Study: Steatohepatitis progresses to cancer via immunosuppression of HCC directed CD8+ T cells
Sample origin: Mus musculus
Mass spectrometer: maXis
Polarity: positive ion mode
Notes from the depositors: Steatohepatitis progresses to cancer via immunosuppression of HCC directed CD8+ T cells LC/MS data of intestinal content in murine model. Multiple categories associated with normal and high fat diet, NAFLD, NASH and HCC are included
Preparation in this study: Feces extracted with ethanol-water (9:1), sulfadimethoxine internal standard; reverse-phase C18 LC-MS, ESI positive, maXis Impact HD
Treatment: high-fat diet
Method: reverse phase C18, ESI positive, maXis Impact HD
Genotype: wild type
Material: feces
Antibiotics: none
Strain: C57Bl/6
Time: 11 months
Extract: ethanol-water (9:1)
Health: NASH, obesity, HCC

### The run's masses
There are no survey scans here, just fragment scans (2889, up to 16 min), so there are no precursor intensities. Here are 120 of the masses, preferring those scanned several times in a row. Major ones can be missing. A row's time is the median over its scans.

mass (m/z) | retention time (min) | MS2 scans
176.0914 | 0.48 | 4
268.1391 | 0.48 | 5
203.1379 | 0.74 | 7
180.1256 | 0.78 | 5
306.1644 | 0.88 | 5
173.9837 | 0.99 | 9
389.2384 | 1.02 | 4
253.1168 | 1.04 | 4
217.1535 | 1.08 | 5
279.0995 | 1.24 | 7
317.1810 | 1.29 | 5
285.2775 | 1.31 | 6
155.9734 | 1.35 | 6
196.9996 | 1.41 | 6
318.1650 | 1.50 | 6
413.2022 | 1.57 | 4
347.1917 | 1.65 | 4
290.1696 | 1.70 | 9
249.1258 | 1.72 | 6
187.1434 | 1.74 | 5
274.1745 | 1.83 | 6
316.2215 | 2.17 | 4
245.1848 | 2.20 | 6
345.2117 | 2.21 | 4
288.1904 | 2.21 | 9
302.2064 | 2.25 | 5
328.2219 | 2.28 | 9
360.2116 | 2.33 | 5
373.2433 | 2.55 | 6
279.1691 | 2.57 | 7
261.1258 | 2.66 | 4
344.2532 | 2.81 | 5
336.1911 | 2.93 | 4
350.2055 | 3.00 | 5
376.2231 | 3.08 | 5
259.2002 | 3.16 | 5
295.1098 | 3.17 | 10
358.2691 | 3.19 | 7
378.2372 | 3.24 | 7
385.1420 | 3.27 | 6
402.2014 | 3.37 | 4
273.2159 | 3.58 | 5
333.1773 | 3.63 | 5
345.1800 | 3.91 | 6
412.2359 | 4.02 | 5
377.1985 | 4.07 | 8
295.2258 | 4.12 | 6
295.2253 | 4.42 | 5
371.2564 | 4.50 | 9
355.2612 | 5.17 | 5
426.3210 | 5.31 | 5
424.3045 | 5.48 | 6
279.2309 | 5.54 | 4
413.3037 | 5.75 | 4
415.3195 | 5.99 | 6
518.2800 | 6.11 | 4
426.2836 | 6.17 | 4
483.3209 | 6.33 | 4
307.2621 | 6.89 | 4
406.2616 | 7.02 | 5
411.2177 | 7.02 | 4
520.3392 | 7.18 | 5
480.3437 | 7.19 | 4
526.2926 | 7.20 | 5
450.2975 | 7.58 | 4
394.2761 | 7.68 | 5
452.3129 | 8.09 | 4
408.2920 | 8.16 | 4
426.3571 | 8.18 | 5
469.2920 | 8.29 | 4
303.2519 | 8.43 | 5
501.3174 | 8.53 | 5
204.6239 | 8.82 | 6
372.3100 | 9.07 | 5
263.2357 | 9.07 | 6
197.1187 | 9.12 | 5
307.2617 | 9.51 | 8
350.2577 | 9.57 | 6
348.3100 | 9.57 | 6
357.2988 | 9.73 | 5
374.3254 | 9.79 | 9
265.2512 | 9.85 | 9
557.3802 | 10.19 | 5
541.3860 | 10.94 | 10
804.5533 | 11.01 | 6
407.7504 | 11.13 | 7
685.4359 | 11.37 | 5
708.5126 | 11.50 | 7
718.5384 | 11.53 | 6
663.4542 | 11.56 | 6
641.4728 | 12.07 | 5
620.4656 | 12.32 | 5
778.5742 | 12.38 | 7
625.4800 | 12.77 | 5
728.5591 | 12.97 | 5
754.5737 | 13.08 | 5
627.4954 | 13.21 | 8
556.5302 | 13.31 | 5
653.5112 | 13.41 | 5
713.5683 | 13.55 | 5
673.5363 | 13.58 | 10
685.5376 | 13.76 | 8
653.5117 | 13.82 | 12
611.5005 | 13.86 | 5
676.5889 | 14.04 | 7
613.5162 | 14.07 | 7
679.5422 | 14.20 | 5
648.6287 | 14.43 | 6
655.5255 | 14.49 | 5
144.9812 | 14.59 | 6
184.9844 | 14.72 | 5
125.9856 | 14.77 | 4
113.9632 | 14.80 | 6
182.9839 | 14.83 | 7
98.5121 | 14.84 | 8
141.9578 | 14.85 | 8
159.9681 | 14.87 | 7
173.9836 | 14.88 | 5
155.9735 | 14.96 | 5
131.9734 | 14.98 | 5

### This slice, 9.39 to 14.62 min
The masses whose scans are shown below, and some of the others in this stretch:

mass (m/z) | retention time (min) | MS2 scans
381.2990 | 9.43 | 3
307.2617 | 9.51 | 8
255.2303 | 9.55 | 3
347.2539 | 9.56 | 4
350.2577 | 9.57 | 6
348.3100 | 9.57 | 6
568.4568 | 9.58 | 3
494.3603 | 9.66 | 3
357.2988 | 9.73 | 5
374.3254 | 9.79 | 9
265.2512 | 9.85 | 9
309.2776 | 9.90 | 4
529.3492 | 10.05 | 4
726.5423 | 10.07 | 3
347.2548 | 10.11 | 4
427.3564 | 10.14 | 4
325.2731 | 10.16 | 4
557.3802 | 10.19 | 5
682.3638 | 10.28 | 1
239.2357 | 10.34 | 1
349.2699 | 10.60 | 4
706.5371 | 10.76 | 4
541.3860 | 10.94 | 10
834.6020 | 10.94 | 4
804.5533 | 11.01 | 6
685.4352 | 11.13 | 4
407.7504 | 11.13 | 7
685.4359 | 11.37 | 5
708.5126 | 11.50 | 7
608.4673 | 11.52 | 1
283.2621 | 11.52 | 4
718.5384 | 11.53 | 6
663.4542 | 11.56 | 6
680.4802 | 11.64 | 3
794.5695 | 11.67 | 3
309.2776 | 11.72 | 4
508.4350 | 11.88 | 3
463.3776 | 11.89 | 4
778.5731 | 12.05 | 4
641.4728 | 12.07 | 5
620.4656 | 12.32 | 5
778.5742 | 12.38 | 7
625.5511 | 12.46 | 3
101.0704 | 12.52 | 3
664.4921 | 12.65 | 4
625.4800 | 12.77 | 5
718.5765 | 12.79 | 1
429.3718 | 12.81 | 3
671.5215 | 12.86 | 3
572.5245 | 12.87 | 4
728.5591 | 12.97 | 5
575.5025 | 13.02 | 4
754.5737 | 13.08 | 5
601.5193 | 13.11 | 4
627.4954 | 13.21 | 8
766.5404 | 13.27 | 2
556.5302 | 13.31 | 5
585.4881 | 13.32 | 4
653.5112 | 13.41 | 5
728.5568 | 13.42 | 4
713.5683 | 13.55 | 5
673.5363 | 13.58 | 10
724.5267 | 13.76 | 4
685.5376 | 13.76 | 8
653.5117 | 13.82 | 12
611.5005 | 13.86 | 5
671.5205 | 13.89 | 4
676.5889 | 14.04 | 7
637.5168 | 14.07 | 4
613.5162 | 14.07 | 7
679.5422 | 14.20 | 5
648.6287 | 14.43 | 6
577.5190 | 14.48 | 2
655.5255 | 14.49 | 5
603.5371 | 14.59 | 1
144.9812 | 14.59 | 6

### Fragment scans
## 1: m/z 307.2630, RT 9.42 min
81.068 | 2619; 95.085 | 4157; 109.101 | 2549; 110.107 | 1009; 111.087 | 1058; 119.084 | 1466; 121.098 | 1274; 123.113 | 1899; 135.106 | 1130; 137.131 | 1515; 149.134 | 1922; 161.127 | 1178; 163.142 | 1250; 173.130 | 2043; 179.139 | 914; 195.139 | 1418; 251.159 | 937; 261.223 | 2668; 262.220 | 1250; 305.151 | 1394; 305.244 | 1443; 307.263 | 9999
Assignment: Composition C20H35O2+; not identified further. A better scan would help confirm this.

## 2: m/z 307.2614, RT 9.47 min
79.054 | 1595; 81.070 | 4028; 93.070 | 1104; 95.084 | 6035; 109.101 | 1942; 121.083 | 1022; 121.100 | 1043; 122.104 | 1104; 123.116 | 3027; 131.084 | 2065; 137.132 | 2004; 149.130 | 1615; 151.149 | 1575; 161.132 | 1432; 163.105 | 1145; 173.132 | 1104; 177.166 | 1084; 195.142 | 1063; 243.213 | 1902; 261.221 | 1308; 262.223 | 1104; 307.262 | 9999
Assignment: Likely formula C20H34O2 ([M+H]+, ion C20H35O2+). Likely class: Fatty Acyls.
Fragment ions:
- m/z 79.054 C6H7+
- m/z 81.070 C6H9+
- m/z 93.070 C7H9+
- m/z 95.084 C7H11+
- m/z 109.101 C8H13+
- m/z 121.100 C9H13+
- m/z 123.116 C9H15+
- m/z 137.132 C10H17+
- m/z 151.149 C11H19+
- m/z 161.132 C12H17+
- m/z 261.221 C18H29O+ (C2H6O lost)
- m/z 307.262 C20H35O2+ (precursor)

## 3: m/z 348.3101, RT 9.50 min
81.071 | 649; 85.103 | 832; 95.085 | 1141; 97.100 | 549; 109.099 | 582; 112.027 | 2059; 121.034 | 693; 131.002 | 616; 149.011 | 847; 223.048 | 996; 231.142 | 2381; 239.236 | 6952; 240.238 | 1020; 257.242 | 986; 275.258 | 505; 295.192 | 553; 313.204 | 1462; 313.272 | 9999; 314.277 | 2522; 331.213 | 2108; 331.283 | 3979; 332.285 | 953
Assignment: A weak lead: MG 16:0, C19H38O4, [M+NH4]+. A better scan would help confirm this.
Fragment ions:
- m/z 95.085 C7H11+
- m/z 97.100 C7H13+
- m/z 239.236 C16H31O+
- m/z 275.258 C16H35O3+ (C3H7NO lost)
- m/z 313.272 C19H37O3+ (H2O + NH3 lost)
- m/z 331.283 C19H39O4+ (NH3 lost)

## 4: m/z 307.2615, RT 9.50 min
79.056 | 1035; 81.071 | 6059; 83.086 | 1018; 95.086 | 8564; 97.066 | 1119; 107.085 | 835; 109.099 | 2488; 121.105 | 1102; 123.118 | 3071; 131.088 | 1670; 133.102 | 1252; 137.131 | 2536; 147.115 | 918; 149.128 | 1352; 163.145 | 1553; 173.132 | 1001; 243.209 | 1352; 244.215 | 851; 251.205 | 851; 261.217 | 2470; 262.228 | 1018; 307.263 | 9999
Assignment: A weak lead: FA 18:3 ethyl ester, C20H34O2, [M+H]+. A better scan would help confirm this.
Fragment ions:
- m/z 81.071 C6H9+
- m/z 83.086 C6H11+
- m/z 95.086 C7H11+
- m/z 97.066 C6H9O+
- m/z 107.085 C8H11+
- m/z 133.102 C10H13+
- m/z 243.209 C18H27+
- m/z 262.228 C18H30O+•
- m/z 307.263 C20H35O2+ (precursor)

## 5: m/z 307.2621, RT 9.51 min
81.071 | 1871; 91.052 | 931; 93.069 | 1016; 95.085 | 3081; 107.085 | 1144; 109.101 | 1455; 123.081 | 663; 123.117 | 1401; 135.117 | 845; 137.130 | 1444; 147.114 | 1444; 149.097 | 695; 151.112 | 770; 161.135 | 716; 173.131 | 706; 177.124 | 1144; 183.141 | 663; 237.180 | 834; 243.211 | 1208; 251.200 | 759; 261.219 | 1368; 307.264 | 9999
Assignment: A weak lead: FA 18:3 ethyl ester, C20H34O2, [M+H]+.
Fragment ions:
- m/z 81.071 C6H9+
- m/z 93.069 C7H9+
- m/z 95.085 C7H11+
- m/z 107.085 C8H11+
- m/z 109.101 C8H13+
- m/z 123.081 C8H11O+
- m/z 123.117 C9H15+
- m/z 135.117 C10H15+
- m/z 151.112 C10H15O+
- m/z 243.211 C18H27+
- m/z 251.200 C16H27O2+ (C4H8 lost)
- m/z 261.219 C18H29O+ (C2H6O lost)
- m/z 307.264 C20H35O2+ (precursor)

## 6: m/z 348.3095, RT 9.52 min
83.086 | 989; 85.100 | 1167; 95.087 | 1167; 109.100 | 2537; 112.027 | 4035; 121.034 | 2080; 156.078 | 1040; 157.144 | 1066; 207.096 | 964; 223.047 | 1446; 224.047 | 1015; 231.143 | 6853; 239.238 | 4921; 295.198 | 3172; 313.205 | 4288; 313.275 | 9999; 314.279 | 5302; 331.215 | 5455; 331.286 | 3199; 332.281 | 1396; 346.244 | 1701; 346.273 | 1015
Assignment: Composition C19H42NO4+; not identified further. A better scan would help confirm this.

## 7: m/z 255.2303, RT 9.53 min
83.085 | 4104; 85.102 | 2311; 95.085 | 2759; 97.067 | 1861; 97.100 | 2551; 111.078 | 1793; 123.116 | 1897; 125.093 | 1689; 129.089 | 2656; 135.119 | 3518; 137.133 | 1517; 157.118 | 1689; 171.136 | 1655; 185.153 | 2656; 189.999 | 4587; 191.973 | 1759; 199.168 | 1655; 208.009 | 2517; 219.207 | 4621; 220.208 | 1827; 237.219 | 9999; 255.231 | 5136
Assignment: Composition C16H31O2+; not identified further.

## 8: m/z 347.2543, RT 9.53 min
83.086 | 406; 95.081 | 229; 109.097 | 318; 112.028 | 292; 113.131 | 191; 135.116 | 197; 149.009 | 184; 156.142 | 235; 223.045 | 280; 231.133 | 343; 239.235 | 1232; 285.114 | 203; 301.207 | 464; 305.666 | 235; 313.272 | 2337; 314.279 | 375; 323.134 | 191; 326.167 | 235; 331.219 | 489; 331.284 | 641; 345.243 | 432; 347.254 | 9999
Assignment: By mass alone: 113.131 C8H17+, 83.086 C6H11+. Formula: undetermined. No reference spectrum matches.

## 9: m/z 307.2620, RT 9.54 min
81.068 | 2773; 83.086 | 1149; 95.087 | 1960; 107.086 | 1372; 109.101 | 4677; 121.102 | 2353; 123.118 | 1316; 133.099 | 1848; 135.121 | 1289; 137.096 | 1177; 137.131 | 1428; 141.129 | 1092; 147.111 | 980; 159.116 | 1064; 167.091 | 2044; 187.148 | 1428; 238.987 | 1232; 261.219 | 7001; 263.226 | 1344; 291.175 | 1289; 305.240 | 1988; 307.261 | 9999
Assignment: Composition C20H35O2+; not identified further.

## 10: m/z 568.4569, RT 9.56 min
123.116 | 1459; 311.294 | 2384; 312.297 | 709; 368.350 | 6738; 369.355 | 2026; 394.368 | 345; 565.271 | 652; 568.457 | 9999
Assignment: Likely formula C33H61NO6 ([M+H]+, ion C33H62NO6+).
Fragment ions:
- m/z 123.116 C9H15+
- m/z 311.294 C20H39O2+
- m/z 368.350 C23H46NO2+
- m/z 394.368 C25H48NO2+
- m/z 568.457 C33H62NO6+ (precursor)
Candidates for C33H61NO6 [M+H]+, with the chance of each:
- CCCCCCCCCCCCCCCCCC(=O)OCCN1C(C)(C)CC(OC(=O)CCC(=O)O)CC1(C)C (in silico): 0.22
- other: 0.78

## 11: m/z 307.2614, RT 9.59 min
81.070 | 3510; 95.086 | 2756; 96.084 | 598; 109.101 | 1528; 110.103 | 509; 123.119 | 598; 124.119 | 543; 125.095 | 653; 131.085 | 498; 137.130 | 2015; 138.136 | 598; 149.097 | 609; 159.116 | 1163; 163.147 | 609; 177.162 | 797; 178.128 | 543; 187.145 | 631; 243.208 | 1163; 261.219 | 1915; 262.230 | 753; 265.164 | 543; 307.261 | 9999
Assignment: A weak lead: FA 18:3 ethyl ester, C20H34O2, [M+H]+.
Fragment ions:
- m/z 81.070 C6H9+
- m/z 95.086 C7H11+
- m/z 109.101 C8H13+
- m/z 125.095 C8H13O+
- m/z 131.085 C10H11+
- m/z 159.116 C12H15+
- m/z 163.147 C12H19+
- m/z 261.219 C18H29O+ (C2H6O lost)
- m/z 262.230 C18H30O+•
- m/z 307.261 C20H35O2+ (precursor)

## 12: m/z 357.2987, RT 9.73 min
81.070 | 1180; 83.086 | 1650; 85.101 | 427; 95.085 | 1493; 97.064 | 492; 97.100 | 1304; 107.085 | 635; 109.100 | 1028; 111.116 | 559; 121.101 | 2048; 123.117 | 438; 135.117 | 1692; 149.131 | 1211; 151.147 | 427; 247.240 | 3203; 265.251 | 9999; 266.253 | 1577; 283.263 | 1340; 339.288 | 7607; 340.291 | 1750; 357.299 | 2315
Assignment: [M+H]+ of MG 18:1, C21H40O4; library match, given at the level the spectrum supports.
Fragment ions:
- m/z 81.070 C6H9+
- m/z 83.086 C6H11+
- m/z 85.101 C6H13+
- m/z 95.085 C7H11+
- m/z 97.064 C6H9O+
- m/z 97.100 C7H13+
- m/z 107.085 C8H11+
- m/z 109.100 C8H13+
- m/z 111.116 C8H15+
- m/z 121.101 C9H13+
- m/z 123.117 C9H15+
- m/z 135.117 C10H15+
- m/z 151.147 C11H19+
- m/z 247.240 C18H31+
- m/z 265.251 C18H33O+ (C3H8O3 lost)
- m/z 283.263 C18H35O2+ (C3H6O2 lost)
- m/z 339.288 C21H39O3+ (H2O lost)
- m/z 357.299 C21H41O4+ (precursor)

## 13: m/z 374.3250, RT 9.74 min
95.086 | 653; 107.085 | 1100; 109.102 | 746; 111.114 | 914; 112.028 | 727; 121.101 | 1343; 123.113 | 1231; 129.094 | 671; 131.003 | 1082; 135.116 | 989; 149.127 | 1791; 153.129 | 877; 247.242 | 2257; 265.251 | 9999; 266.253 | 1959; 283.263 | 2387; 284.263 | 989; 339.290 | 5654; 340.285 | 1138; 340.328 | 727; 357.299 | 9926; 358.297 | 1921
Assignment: Comes out with scan 12, and the two masses fit one molecule, C21H40O4, as [M+H]+ there and [M+NH4]+ here. So this ion is probably C21H44NO4+.
Fragment ions:
- m/z 95.086 C7H11+
- m/z 107.085 C8H11+
- m/z 109.102 C8H13+
- m/z 121.101 C9H13+
- m/z 135.116 C10H15+
- m/z 247.242 C18H31+
- m/z 265.251 C18H33O+
- m/z 283.263 C18H35O2+ (C3H9NO2 lost)
- m/z 339.290 C21H39O3+ (H2O + NH3 lost)
- m/z 340.285 C20H38NO3+
- m/z 357.299 C21H41O4+ (NH3 lost)

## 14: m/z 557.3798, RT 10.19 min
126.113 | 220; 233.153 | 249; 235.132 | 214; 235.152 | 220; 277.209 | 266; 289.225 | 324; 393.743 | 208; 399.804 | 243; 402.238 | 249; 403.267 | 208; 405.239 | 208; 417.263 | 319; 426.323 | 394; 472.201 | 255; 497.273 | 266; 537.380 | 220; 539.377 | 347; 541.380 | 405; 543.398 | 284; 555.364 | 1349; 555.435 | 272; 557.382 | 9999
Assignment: Formula: undetermined. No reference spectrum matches.

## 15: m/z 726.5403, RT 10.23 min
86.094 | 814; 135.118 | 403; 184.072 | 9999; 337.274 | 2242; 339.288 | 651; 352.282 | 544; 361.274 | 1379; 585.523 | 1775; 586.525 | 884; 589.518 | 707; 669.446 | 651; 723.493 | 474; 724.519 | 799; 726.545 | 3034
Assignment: Tentative composition C41H77NO7P+. Likely class: Glycerophospholipids.
Fragment ions:
- m/z 184.072 C5H15NO4P+
- m/z 337.274 C21H37O3+
- m/z 339.288 C21H39O3+
- m/z 352.282 C21H38NO3+
- m/z 361.274 C23H37O3+
- m/z 585.523 C39H69O3+
- m/z 589.518 C38H69O4+
- m/z 726.545 C41H77NO7P+ (precursor)

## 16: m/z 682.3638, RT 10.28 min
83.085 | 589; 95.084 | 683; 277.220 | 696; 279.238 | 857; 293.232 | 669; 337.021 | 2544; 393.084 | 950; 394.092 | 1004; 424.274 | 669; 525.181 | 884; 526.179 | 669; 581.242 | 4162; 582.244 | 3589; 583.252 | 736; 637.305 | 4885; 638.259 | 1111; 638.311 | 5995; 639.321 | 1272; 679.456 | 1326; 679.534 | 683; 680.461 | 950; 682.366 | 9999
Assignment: Level 4: C39H45F2N7O2 | [M+H]+.
Fragment ions:
- m/z 83.085 C6H11+
- m/z 95.084 C7H11+
- m/z 277.220 C13H27F2N4+
- m/z 393.084 C25H11F2N2O+
- m/z 394.092 C23H10F2N5+
- m/z 525.181 C29H23F2N6O2+
- m/z 526.179 C28H22F2N7O2+
- m/z 581.242 C33H31F2N6O2+
- m/z 582.244 C32H30F2N7O2+
- m/z 583.252 C32H31F2N7O2+•
- m/z 637.305 C37H39F2N6O2+ (C2H7N lost)
- m/z 638.311 C37H40F2N6O2+•
- m/z 639.321 C37H41F2N6O2+ (C2H5N lost)
- m/z 682.366 C39H46F2N7O2+ (precursor)

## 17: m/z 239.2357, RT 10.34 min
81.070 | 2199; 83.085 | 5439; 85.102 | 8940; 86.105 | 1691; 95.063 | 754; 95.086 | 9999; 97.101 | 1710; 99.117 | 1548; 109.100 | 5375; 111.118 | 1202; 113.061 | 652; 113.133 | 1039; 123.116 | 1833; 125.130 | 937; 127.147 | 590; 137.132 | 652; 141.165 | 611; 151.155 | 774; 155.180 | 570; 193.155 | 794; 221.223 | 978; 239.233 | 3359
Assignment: Composition C16H31O+; not identified further. Likely class: Fatty Acyls.
Fragment ions:
- m/z 81.070 C6H9+
- m/z 83.085 C6H11+
- m/z 85.102 C6H13+
- m/z 95.086 C7H11+
- m/z 97.101 C7H13+
- m/z 99.117 C7H15+
- m/z 109.100 C8H13+
- m/z 111.118 C8H15+
- m/z 113.133 C8H17+
- m/z 123.116 C9H15+
- m/z 127.147 C9H19+
- m/z 137.132 C10H17+
- m/z 155.180 C11H23+ (C5H8O lost)

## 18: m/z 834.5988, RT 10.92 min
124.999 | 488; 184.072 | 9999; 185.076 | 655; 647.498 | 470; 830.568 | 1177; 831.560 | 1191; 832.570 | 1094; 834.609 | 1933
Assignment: Likely the lipid PC 40:6 (C48H84NO8P, [M+H]+). A better scan would help confirm this.
Fragment ions:
- m/z 124.999 C2H6O4P+
- m/z 184.072 C5H15NO4P+
- m/z 647.498 C36H72O7P+

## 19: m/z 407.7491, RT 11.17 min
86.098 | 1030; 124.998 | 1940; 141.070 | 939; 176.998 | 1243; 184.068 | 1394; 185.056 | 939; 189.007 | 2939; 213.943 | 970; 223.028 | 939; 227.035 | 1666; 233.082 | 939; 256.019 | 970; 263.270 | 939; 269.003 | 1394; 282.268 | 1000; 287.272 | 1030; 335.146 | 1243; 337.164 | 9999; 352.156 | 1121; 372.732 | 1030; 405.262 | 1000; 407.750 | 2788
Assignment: By mass alone: 141.070 C11H9+. Formula: undetermined. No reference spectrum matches.

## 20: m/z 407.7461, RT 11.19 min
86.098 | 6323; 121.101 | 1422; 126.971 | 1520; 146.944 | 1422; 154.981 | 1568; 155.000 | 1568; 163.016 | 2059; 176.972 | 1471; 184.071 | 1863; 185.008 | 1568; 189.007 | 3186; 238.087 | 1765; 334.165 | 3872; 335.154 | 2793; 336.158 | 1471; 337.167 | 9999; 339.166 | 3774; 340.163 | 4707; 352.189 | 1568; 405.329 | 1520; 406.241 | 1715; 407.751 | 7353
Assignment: By mass alone: 121.101 C9H13+. Formula: undetermined. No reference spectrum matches.

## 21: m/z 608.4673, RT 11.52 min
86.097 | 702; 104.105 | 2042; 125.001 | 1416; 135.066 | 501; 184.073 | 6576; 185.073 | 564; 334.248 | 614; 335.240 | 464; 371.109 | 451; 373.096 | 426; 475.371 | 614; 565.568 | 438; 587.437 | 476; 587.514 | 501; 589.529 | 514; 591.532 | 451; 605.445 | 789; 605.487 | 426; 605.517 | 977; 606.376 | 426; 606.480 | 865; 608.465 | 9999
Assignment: Tentative composition C32H67NO7P+.
Fragment ions:
- m/z 86.097 C5H12N+
- m/z 125.001 C2H6O4P+
- m/z 135.066 C5H11O4+
- m/z 184.073 C5H15NO4P+
- m/z 334.248 C17H37NO3P+
- m/z 608.465 C32H67NO7P+ (precursor)

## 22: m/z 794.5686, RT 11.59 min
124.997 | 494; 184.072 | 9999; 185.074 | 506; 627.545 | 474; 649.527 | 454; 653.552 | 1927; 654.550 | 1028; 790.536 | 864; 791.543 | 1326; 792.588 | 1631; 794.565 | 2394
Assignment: Tentative composition C45H81NO8P+. A better scan would help confirm this.
Fragment ions:
- m/z 184.072 C5H15NO4P+
- m/z 627.545 C38H76O4P+
- m/z 649.527 C40H74O4P+
- m/z 653.552 C43H73O4+
- m/z 794.565 C45H81NO8P+ (precursor)

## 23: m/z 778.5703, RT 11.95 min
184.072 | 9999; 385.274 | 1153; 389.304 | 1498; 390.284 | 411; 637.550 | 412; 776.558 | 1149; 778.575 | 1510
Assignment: Tentative composition C45H81NO7P+. Likely class: Glycerophospholipids.
Fragment ions:
- m/z 184.072 C5H15NO4P+
- m/z 385.274 C25H37O3+
- m/z 389.304 C25H41O3+
- m/z 778.575 C45H81NO7P+ (precursor)

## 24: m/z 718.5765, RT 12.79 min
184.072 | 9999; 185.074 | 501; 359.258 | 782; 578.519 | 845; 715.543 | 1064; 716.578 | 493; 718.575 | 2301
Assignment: Likely the lipid PC O-32:1 (C40H80NO7P, [M+H]+).
Fragment ions:
- m/z 184.072 C5H15NO4P+
- m/z 359.258 C23H35O3+
- m/z 718.575 C40H81NO7P+ (precursor)

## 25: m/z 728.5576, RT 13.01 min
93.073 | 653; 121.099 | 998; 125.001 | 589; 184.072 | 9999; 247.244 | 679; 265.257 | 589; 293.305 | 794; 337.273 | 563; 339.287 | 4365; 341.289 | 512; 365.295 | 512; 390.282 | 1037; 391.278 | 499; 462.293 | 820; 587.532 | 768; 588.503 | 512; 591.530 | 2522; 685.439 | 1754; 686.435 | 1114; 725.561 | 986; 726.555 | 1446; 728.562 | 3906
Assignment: Tentative composition C41H79NO7P+.
Fragment ions:
- m/z 184.072 C5H15NO4P+
- m/z 337.273 C21H37O3+
- m/z 339.287 C21H39O3+
- m/z 591.530 C38H71O4+
- m/z 728.562 C41H79NO7P+ (precursor)

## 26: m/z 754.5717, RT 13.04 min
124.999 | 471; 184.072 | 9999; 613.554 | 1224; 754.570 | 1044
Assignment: Tentative composition C43H81NO7P+. Likely class: Glycerophospholipids.
Fragment ions:
- m/z 124.999 C2H6O4P+
- m/z 184.072 C5H15NO4P+
- m/z 613.554 C41H73O3+
- m/z 754.570 C43H81NO7P+ (precursor)

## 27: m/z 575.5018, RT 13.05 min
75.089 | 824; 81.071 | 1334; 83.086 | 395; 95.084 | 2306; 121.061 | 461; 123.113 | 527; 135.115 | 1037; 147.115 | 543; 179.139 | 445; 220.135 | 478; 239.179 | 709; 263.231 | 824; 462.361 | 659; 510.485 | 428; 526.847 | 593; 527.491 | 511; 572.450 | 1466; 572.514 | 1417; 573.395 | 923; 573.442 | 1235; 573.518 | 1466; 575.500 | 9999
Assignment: Tentative composition C37H67O4+.

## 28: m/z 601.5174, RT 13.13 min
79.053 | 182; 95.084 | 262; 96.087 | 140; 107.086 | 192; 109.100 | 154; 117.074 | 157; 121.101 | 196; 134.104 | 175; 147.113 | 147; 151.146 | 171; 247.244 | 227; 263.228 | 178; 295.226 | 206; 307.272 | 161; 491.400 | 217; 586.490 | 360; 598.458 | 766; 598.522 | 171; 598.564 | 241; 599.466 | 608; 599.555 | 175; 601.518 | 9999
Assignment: Tentative composition C39H69O4+.

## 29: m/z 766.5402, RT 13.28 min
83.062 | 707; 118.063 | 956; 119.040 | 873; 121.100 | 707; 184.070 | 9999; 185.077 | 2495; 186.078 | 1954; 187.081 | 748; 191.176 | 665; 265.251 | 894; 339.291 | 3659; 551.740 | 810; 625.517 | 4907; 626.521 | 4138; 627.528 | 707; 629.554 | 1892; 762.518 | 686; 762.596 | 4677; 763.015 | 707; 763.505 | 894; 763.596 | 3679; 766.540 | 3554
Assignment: Composition C43H77NO8P+; not identified further. A better scan would help confirm this.

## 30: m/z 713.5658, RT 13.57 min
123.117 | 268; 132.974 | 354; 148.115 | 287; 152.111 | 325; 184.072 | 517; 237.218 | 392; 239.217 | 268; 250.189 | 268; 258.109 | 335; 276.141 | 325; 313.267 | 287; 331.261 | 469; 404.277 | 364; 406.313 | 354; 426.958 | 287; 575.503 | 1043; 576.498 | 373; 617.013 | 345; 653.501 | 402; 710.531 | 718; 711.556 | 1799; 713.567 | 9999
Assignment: By mass alone: 123.117 C9H15+. Formula: undetermined. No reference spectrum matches.

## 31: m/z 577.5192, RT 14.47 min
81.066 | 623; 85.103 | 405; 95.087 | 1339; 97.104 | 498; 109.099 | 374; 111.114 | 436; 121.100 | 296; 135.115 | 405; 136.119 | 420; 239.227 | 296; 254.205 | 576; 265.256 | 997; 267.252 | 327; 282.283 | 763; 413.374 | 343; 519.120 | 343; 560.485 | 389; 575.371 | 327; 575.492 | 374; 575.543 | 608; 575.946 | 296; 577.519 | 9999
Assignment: Tentative composition C37H69O4+.

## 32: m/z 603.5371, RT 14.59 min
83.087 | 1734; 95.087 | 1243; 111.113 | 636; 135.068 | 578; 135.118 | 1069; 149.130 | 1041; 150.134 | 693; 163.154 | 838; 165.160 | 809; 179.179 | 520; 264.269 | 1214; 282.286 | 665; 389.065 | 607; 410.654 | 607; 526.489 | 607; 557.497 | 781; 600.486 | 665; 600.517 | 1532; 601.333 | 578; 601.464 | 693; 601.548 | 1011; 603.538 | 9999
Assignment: Tentative composition C39H71O4+. A better scan would help confirm this.

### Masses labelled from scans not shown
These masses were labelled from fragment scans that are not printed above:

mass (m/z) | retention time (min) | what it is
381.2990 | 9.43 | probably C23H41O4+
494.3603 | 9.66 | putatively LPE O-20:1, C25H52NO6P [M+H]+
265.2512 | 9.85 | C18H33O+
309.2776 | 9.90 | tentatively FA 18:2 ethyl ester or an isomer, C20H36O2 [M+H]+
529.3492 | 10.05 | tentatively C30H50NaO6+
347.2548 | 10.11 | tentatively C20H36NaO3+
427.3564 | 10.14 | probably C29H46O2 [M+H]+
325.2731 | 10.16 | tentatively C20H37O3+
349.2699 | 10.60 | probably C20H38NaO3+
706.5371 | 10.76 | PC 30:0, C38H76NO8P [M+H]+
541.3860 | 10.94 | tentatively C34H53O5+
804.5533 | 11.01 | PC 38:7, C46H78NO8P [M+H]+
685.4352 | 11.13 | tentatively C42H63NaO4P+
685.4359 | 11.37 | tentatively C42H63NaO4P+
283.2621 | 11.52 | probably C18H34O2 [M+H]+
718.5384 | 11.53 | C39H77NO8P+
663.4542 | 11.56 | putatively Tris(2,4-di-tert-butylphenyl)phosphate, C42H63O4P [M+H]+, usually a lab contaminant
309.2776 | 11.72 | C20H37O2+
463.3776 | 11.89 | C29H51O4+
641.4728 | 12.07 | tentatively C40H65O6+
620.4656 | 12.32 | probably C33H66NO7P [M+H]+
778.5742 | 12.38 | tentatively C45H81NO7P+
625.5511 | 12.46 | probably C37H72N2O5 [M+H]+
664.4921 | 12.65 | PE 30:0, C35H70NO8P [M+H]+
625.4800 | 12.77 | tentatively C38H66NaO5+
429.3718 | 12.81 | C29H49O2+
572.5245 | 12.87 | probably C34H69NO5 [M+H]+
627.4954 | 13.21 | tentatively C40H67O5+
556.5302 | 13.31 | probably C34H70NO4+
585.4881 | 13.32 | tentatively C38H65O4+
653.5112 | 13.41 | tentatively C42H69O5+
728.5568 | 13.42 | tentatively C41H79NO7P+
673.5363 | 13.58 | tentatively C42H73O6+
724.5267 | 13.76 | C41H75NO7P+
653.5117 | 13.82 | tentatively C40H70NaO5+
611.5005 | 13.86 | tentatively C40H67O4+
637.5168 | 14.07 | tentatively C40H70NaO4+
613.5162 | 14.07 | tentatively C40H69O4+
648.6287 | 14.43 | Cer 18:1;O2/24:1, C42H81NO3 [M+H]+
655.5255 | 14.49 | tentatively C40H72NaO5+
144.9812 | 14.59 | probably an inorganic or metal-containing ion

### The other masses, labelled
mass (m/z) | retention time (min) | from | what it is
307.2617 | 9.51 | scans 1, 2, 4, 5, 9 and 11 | tentatively FA 18:3 ethyl ester, C20H34O2 [M+H]+
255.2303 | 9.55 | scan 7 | probably C16H31O2+
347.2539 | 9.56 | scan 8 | unknown
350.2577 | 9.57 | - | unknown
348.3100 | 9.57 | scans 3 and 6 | tentatively MG 16:0, C19H38O4 [M+NH4]+
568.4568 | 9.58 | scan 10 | probably C33H61NO6 [M+H]+
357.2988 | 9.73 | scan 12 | putatively MG 18:1, C21H40O4 [M+H]+
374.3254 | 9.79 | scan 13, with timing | probably [M+NH4]+ of the molecule that gives 357.2988 (putatively MG 18:1)
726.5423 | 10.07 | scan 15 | tentatively C41H77NO7P+
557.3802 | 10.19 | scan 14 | unknown
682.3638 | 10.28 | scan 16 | probably C39H45F2N7O2 [M+H]+
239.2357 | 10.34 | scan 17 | C16H31O+
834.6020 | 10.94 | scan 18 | likely PC 40:6, C48H84NO8P [M+H]+
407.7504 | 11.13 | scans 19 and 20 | unknown
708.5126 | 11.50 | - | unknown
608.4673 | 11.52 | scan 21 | tentatively C32H67NO7P+
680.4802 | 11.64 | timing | probably [M+NH4]+ of the molecule that gives 663.4542 (putatively Tris(2,4-di-tert-butylphenyl)phosphate), usually a lab contaminant
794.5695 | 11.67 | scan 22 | tentatively C45H81NO8P+
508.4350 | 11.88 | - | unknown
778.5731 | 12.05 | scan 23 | tentatively C45H81NO7P+
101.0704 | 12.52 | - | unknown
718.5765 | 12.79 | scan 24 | likely PC O-32:1, C40H80NO7P [M+H]+
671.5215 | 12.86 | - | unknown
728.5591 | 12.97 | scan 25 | tentatively C41H79NO7P+
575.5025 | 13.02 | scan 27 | tentatively C37H67O4+
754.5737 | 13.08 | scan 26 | tentatively C43H81NO7P+
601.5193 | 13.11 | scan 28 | tentatively C39H69O4+
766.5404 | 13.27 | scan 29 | probably C43H77NO8P+
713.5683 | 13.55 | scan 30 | unknown
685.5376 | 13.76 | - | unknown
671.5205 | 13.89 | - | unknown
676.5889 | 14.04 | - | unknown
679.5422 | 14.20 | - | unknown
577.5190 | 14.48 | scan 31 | tentatively C37H69O4+
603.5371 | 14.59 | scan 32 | tentatively C39H71O4+

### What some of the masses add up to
- At 9.73 min, 2 masses probably come from one molecule, putatively MG 18:1 (C21H40O4): 357.2988 [M+H]+ and 374.3254 [M+NH4]+.
- At 11.56 min, 2 masses probably come from one molecule, putatively Tris(2,4-di-tert-butylphenyl)phosphate (C42H63O4P), usually a lab contaminant: 663.4542 [M+H]+ and 680.4802 [M+NH4]+.